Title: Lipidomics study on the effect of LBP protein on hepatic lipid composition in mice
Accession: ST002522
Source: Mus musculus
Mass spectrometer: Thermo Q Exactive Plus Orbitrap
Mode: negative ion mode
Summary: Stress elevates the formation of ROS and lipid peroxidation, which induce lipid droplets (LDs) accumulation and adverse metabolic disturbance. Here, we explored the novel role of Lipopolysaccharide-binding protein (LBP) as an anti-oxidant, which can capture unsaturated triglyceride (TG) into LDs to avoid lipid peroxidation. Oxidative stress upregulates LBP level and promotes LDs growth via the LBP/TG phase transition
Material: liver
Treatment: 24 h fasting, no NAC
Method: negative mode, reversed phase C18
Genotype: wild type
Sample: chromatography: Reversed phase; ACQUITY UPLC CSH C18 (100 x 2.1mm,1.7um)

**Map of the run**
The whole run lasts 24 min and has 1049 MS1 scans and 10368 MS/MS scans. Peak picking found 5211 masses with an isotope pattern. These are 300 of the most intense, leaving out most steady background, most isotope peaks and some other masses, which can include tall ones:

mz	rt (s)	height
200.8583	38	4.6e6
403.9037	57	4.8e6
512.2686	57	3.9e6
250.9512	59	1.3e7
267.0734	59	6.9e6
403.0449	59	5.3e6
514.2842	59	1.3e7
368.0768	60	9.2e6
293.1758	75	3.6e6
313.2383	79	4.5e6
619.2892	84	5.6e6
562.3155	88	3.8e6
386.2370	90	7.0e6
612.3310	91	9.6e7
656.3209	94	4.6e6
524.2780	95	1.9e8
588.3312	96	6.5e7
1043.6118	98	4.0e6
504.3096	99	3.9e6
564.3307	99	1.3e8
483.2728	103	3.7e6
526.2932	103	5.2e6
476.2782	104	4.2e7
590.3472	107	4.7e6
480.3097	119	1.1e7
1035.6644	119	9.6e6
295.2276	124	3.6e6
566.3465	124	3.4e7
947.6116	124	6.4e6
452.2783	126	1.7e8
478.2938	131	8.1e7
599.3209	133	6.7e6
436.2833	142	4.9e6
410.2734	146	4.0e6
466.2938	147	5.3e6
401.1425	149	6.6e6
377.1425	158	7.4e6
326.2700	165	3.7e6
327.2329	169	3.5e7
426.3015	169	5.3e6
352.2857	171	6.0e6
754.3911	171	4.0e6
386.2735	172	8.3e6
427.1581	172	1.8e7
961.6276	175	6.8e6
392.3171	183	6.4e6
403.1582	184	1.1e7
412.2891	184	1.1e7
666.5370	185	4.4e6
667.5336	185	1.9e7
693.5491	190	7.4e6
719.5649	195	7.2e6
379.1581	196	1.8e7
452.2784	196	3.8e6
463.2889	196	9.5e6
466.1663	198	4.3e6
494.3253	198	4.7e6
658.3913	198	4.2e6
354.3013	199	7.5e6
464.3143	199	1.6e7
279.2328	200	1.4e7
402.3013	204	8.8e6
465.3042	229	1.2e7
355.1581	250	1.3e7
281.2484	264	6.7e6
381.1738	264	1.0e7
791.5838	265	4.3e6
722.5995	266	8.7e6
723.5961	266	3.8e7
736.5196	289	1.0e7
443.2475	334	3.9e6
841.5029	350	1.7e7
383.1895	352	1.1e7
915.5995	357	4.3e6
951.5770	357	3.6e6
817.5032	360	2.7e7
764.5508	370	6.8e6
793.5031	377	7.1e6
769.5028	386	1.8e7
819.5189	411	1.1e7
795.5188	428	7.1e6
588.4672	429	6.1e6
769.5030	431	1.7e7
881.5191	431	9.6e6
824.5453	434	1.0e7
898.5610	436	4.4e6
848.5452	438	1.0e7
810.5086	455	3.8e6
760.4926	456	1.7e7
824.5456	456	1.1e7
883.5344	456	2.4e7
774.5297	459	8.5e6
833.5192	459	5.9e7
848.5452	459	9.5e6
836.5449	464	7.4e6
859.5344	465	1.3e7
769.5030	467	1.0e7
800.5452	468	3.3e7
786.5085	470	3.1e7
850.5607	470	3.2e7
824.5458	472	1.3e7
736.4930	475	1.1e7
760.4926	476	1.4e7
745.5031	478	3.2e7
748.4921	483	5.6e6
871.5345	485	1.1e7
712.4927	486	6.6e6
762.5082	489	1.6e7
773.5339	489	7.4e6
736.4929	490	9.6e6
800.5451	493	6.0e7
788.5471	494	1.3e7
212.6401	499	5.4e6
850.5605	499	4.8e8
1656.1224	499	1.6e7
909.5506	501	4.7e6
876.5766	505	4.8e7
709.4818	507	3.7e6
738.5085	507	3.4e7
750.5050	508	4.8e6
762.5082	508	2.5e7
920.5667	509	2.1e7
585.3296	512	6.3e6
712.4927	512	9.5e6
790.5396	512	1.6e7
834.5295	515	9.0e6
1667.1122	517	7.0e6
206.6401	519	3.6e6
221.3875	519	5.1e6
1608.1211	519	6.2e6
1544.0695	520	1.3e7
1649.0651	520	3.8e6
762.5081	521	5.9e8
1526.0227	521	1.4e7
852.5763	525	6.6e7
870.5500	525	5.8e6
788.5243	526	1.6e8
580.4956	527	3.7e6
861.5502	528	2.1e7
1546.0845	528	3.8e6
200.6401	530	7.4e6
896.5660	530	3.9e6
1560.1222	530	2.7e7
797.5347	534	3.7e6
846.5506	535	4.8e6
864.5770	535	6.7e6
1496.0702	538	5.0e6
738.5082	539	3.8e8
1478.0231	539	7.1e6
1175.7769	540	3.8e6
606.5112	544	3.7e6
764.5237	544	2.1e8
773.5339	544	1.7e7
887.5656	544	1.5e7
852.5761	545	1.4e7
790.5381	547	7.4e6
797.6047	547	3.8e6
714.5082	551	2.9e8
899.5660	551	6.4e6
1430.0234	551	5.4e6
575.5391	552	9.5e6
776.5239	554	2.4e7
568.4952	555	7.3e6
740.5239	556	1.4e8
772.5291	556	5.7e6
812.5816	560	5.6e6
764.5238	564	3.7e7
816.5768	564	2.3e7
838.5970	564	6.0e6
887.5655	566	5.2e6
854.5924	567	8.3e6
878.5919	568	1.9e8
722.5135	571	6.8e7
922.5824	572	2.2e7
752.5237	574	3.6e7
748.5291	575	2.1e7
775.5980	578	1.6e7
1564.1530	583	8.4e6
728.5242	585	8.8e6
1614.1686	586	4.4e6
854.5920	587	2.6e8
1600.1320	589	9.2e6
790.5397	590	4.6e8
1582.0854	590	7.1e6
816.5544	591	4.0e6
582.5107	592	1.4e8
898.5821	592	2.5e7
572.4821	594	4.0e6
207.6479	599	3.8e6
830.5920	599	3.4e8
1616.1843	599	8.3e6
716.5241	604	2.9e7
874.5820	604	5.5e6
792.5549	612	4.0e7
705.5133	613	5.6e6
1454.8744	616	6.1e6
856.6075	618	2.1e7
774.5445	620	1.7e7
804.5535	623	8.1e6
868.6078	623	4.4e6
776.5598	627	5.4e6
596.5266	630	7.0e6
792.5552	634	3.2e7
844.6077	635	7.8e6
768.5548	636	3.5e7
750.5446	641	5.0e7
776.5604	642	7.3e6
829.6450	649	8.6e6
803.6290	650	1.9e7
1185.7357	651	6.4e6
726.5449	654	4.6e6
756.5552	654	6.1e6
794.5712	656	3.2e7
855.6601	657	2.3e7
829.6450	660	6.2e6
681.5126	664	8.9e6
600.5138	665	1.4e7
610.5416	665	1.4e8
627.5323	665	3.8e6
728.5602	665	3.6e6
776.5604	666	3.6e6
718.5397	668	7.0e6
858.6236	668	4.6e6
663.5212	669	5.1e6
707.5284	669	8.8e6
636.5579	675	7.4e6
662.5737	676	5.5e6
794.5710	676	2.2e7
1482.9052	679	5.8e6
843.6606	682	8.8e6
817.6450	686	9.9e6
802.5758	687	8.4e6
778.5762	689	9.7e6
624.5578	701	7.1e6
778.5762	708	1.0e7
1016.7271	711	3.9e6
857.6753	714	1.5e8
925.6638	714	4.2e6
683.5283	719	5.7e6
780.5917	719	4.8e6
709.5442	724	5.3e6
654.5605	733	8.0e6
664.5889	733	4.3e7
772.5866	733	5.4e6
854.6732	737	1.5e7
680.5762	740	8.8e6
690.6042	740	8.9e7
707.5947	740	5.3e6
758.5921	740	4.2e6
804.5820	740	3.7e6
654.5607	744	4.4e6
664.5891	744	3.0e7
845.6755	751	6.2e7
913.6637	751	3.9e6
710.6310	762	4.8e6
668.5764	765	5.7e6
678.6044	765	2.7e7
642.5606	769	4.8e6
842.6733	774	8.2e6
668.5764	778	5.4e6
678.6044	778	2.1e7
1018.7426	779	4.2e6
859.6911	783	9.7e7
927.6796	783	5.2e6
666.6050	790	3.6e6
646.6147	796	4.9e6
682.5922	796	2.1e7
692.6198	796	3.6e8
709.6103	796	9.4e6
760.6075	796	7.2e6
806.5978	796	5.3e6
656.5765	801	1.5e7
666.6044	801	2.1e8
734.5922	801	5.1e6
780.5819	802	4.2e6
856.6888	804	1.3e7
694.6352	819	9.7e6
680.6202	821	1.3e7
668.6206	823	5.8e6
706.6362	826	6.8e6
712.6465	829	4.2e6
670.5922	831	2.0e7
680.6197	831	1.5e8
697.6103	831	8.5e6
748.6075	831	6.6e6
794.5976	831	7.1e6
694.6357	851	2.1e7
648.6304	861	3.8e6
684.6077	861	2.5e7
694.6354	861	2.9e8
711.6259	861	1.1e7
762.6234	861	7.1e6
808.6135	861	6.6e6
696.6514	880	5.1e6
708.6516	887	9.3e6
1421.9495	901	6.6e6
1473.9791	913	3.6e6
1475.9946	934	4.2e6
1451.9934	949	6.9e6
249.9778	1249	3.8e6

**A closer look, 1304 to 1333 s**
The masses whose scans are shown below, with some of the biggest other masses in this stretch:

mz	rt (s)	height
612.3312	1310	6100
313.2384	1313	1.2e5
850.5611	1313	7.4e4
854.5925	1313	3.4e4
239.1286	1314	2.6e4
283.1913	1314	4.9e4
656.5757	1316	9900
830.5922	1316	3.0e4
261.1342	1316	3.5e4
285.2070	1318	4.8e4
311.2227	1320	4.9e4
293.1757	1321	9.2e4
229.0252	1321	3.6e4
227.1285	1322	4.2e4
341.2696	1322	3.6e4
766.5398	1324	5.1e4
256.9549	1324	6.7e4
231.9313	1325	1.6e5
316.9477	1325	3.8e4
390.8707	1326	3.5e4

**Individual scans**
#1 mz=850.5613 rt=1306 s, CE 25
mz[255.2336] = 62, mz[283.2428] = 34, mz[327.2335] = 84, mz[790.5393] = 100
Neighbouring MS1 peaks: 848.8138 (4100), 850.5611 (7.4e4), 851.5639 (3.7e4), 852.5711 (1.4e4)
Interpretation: [M+HCOO]- of PC 38:6, C46H80NO8P.
Assigned peaks:
  790.5393: C45H77NO8P- loss of C2H4O2
  327.2335: C22H31O2-
  283.2428: C21H31-
  255.2336: C16H31O2-

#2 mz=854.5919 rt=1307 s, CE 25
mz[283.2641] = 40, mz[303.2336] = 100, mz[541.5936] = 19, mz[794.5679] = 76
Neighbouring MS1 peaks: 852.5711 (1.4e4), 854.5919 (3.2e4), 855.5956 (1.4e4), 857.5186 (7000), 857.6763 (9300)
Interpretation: Likely formula C46H84NO8P ([M+HCOO]-, ion C47H85NO10P-).
Assigned peaks:
  794.5679: C45H81NO8P- loss of C2H4O2
  303.2336: C20H31O2-
  283.2641: C18H35O2-

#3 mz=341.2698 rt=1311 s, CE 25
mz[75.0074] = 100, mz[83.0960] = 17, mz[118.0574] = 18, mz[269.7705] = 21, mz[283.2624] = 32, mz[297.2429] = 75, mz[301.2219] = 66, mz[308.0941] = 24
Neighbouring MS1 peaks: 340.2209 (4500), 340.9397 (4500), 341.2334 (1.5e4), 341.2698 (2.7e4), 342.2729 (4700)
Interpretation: Tentative composition C20H37O4-. A better scan would help confirm this.

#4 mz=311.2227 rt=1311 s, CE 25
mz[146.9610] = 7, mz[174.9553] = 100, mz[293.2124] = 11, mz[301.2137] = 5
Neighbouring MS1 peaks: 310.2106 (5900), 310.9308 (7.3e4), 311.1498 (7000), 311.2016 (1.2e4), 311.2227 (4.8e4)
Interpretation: Tentative composition C18H31O4-. Some main peaks are unassigned, so the spectrum may be mixed. The spectrum may be mixed.

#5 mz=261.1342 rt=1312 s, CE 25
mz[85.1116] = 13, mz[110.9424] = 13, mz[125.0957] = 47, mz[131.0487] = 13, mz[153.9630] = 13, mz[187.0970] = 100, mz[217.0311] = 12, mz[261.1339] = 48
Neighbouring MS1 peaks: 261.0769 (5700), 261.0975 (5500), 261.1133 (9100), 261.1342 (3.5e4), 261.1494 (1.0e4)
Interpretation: Tentative composition C12H21O6-.

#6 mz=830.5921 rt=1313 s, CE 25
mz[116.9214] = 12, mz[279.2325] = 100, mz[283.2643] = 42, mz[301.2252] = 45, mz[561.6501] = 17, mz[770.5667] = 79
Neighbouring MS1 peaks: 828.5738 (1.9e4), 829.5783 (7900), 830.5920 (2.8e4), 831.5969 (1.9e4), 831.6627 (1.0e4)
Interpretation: [M+HCOO]- of PC 18:0_18:2, C44H84NO8P (rule-based lipid annotation).
Assigned peaks:
  283.2643: C18H35O2-
  279.2325: C18H31O2-

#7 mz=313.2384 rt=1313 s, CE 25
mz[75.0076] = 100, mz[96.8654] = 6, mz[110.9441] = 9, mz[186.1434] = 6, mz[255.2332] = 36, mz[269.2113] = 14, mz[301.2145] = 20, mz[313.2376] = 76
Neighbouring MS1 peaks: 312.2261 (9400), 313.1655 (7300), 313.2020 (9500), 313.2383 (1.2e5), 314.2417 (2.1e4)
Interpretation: Likely formula C18H34O4 ([M-H]-, ion C18H33O4-).

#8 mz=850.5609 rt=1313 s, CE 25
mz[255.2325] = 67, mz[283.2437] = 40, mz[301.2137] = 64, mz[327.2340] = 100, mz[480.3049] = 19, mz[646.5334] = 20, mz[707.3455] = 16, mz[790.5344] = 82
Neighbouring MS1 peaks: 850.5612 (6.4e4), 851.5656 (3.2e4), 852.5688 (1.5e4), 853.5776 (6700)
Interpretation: PC 16:0_22:6, C46H80NO8P, [M+HCOO]-; phosphatidylcholine by its class-specific fragments. Chain lengths come from the fragments; sn-positions and double-bond positions are open.
Assigned peaks:
  646.5334: C40H73NO3P-
  283.2437: C21H31-
  255.2325: C16H31O2-

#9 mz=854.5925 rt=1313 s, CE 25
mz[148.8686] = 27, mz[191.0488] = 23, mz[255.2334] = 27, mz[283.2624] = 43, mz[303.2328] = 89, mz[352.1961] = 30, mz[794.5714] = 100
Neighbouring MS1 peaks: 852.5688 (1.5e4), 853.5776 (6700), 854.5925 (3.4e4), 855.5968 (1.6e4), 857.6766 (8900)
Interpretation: Fragments are those of a phosphatidylcholine. Mass fits PC 18:0_20:4, C46H84NO8P, as [M+HCOO]-. Double-bond positions are not determined.
Assigned peaks:
  794.5714: C45H81NO8P- loss of C2H4O2
  303.2328: C20H31O2-
  255.2334: C16H31O2-

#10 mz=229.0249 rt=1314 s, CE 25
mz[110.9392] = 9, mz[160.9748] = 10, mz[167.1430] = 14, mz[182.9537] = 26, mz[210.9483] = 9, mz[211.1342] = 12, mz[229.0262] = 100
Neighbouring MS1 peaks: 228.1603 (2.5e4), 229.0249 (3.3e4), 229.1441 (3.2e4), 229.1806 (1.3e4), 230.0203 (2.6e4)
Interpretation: Likely inorganic or metal-containing ion. The spectrum may be mixed.

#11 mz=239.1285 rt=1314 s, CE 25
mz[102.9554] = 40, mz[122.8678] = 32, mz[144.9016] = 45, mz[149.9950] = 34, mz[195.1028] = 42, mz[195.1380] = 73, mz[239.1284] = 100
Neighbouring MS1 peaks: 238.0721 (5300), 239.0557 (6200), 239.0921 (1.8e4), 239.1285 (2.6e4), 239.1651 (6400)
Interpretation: Tentative composition C13H19O4-. A better scan would help confirm this. The spectrum may be mixed.

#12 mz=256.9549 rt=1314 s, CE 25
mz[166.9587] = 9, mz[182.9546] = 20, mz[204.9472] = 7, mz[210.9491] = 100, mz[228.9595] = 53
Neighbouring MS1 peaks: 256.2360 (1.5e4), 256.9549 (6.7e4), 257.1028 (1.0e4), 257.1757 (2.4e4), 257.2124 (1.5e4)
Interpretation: Likely inorganic or metal-containing ion. The spectrum may be mixed.

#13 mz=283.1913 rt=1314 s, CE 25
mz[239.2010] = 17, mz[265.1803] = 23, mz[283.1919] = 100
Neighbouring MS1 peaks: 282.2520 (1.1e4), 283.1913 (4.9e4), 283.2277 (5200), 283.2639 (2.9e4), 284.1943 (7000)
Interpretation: The ion is C16H27O4-.
Assigned peaks:
  283.1919: precursor
  265.1803: C16H25O3- loss of H2O
  239.2010: C15H27O2- loss of CO2

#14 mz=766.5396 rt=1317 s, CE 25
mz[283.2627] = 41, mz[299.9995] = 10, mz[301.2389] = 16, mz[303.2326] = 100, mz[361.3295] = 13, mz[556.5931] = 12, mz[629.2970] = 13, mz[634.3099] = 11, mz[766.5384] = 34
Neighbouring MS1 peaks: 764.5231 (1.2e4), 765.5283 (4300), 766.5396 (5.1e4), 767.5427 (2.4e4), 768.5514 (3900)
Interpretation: Likely formula C43H78NO8P ([M-H]-, ion C43H77NO8P-). Class: Glycerophospholipids.
Assigned peaks:
  766.5384: precursor
  303.2326: C20H31O2-
  301.2389: C17H33O4-

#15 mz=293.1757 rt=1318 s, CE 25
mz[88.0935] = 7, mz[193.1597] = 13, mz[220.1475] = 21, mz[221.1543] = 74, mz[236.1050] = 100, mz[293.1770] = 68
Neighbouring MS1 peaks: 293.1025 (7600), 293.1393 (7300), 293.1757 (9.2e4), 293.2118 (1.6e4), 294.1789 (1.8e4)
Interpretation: Likely formula C17H26O4 ([M-H]-, ion C17H25O4-).
Assigned peaks:
  293.1770: precursor
  236.1050: C13H16O4-•
  221.1543: C14H21O2- loss of C3H4O2
  220.1475: C14H20O2-•
  193.1597: C13H21O- loss of C4H4O3
Ranked candidates for C17H26O4 [M-H]-:
  CC(C)(C)C1=CC(O)(CCC(=O)O)C=C(C(C)(C)C)C1=O: 0.37
  CCOC(=O)C1=CC(O)(C(C)(C)C)C(=O)C(C(C)(C)C)=C1: 0.04
  (3,5-ditert-butyl-4-hydroxyphenyl) 3-hydroxypropanoate, CC(C)(C)c1cc(OC(=O)CCO)cc(C(C)(C)C)c1O: 0.04
  not listed: 0.55

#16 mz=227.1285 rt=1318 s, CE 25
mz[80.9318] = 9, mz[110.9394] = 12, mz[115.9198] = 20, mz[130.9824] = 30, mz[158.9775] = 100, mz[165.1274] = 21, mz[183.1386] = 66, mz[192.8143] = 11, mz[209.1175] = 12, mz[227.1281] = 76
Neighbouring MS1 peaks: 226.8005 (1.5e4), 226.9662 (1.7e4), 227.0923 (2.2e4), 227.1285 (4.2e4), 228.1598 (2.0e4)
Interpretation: The ion is C12H19O4-. The spectrum may be mixed.

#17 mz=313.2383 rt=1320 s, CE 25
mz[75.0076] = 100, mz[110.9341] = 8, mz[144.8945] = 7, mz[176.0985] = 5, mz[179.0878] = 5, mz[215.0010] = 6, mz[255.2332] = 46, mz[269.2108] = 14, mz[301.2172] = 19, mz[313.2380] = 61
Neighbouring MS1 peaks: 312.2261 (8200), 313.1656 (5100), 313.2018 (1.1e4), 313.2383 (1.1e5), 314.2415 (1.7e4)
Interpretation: Likely formula C18H34O4 ([M-H]-, ion C18H33O4-).

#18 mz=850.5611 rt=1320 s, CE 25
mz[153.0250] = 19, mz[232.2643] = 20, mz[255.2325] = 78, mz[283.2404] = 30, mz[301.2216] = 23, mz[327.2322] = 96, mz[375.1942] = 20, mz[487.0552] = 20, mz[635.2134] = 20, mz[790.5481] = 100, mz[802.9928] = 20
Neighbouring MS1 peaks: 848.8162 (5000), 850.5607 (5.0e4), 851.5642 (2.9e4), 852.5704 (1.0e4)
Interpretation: The ion is C47H81NO10P-.

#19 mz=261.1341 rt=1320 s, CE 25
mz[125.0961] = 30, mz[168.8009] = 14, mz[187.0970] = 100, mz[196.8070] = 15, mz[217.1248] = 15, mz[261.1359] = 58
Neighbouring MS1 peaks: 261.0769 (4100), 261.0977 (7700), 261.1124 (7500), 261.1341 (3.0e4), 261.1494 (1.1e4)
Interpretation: Ranked ion formulas (unconfirmed): C12H21O6-, score 0.27. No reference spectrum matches.

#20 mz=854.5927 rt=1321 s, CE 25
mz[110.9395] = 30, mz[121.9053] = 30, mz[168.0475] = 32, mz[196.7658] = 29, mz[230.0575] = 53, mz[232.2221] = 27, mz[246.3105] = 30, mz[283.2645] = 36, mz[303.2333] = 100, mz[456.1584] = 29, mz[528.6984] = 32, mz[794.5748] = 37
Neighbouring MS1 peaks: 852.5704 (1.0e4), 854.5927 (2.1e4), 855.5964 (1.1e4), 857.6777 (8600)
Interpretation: [M+HCOO]- of PC 38:4, C46H84NO8P.

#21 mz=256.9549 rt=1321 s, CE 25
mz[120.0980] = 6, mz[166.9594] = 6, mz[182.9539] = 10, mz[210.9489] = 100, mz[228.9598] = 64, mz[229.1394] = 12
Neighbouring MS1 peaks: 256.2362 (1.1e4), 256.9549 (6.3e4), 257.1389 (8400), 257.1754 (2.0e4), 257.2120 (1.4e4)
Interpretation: Likely inorganic or metal-containing ion.

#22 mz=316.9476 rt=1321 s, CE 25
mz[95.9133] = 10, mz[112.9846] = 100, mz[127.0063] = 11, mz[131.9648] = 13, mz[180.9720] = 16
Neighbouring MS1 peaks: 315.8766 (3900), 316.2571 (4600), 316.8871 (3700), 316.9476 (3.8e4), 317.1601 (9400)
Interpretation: Likely inorganic or metal-containing ion.

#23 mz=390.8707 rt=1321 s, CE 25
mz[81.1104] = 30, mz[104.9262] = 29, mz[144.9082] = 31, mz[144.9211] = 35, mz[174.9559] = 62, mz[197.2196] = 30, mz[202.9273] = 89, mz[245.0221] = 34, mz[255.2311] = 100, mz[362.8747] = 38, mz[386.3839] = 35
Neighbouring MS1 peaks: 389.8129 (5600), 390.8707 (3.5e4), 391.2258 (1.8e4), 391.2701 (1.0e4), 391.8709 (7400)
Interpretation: Likely inorganic or metal-containing ion.

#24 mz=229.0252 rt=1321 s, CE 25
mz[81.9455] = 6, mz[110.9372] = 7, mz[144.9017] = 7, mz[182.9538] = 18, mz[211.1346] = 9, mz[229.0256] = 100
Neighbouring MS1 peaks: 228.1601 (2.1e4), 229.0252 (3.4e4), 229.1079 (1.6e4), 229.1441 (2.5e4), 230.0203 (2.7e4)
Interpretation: Likely inorganic or metal-containing ion. The spectrum may be mixed.

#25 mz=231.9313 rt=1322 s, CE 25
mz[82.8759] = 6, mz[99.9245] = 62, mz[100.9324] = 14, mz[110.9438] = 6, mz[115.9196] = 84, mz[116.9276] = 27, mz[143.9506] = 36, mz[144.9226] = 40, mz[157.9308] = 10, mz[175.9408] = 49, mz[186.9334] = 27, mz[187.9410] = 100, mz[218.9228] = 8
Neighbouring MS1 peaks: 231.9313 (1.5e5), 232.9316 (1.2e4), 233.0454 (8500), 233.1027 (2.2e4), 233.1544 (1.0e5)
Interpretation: Likely inorganic or metal-containing ion.

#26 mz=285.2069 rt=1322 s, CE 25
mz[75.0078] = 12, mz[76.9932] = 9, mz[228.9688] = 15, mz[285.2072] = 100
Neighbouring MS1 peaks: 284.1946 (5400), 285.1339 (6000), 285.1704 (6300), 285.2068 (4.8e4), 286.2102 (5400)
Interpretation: Tentative composition C16H29O4-.

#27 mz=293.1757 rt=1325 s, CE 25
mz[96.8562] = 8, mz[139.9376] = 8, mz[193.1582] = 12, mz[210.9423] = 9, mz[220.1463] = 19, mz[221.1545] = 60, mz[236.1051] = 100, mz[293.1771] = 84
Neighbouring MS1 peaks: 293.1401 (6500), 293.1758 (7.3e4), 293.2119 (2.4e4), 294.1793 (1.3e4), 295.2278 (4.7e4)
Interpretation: Likely formula C17H26O4 ([M-H]-, ion C17H25O4-).
Assigned peaks:
  293.1771: precursor
  236.1051: C13H16O4-•
  221.1545: C14H21O2- loss of C3H4O2
  220.1463: C14H20O2-•
Ranked candidates for C17H26O4 [M-H]-:
  CC(C)(C)C1=CC(O)(CCC(=O)O)C=C(C(C)(C)C)C1=O: 0.36
  CCOC(=O)C1=CC(O)(C(C)(C)C)C(=O)C(C(C)(C)C)=C1: 0.04
  (3,5-ditert-butyl-4-hydroxyphenyl) 3-hydroxypropanoate, CC(C)(C)c1cc(OC(=O)CCO)cc(C(C)(C)C)c1O: 0.04
  not listed: 0.56

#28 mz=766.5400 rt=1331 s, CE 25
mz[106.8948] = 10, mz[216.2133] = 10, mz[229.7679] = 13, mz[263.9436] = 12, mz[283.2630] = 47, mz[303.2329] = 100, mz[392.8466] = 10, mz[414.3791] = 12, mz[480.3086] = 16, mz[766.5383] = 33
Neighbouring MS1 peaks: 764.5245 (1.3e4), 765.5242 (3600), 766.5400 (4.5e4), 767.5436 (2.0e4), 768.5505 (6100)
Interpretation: Likely formula C43H78NO8P ([M-H]-, ion C43H77NO8P-).
Assigned peaks:
  766.5383: precursor
  480.3086: C23H47NO7P-
  303.2329: C20H31O2-

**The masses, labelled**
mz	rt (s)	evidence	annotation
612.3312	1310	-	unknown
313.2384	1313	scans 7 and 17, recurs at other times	probably C18H34O4 [M-H]- (perhaps background, or a peak's tail)
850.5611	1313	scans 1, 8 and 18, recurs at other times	PC 38:6, C46H80NO8P [M+HCOO]- (perhaps background, or a peak's tail)
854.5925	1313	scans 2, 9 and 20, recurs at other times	PC 18:0_20:4, C46H84NO8P [M+HCOO]- (perhaps background, or a peak's tail)
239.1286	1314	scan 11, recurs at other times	tentatively C13H19O4- (the spectrum may be mixed) (perhaps background, or a peak's tail)
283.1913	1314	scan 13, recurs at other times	C16H27O4- (perhaps background, or a peak's tail)
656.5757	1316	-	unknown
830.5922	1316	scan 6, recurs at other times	PC 18:0_18:2, C44H84NO8P [M+HCOO]- (perhaps background, or a peak's tail)
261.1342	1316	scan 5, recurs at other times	tentatively C12H21O6- (perhaps background, or a peak's tail)
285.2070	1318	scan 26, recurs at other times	tentatively C16H29O4- (perhaps background, or a peak's tail)
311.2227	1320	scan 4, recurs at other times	tentatively C18H31O4- (the spectrum may be mixed) (perhaps background, or a peak's tail)
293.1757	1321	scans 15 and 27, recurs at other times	probably C17H26O4 [M-H]- (perhaps background, or a peak's tail)
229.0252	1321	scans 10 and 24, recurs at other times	probably an inorganic or metal-containing ion (perhaps background, or a peak's tail)
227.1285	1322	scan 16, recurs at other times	probably C12H19O4- (the spectrum may be mixed) (perhaps background, or a peak's tail)
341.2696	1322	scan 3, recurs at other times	tentatively C20H37O4- (perhaps background, or a peak's tail)
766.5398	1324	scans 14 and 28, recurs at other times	probably C43H78NO8P [M-H]- (perhaps background, or a peak's tail)
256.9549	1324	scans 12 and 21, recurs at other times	probably an inorganic or metal-containing ion (perhaps background, or a peak's tail)
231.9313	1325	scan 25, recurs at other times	probably an inorganic or metal-containing ion (perhaps background, or a peak's tail)
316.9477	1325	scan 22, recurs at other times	probably an inorganic or metal-containing ion (perhaps background, or a peak's tail)
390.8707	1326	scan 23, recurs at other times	probably an inorganic or metal-containing ion (perhaps background, or a peak's tail)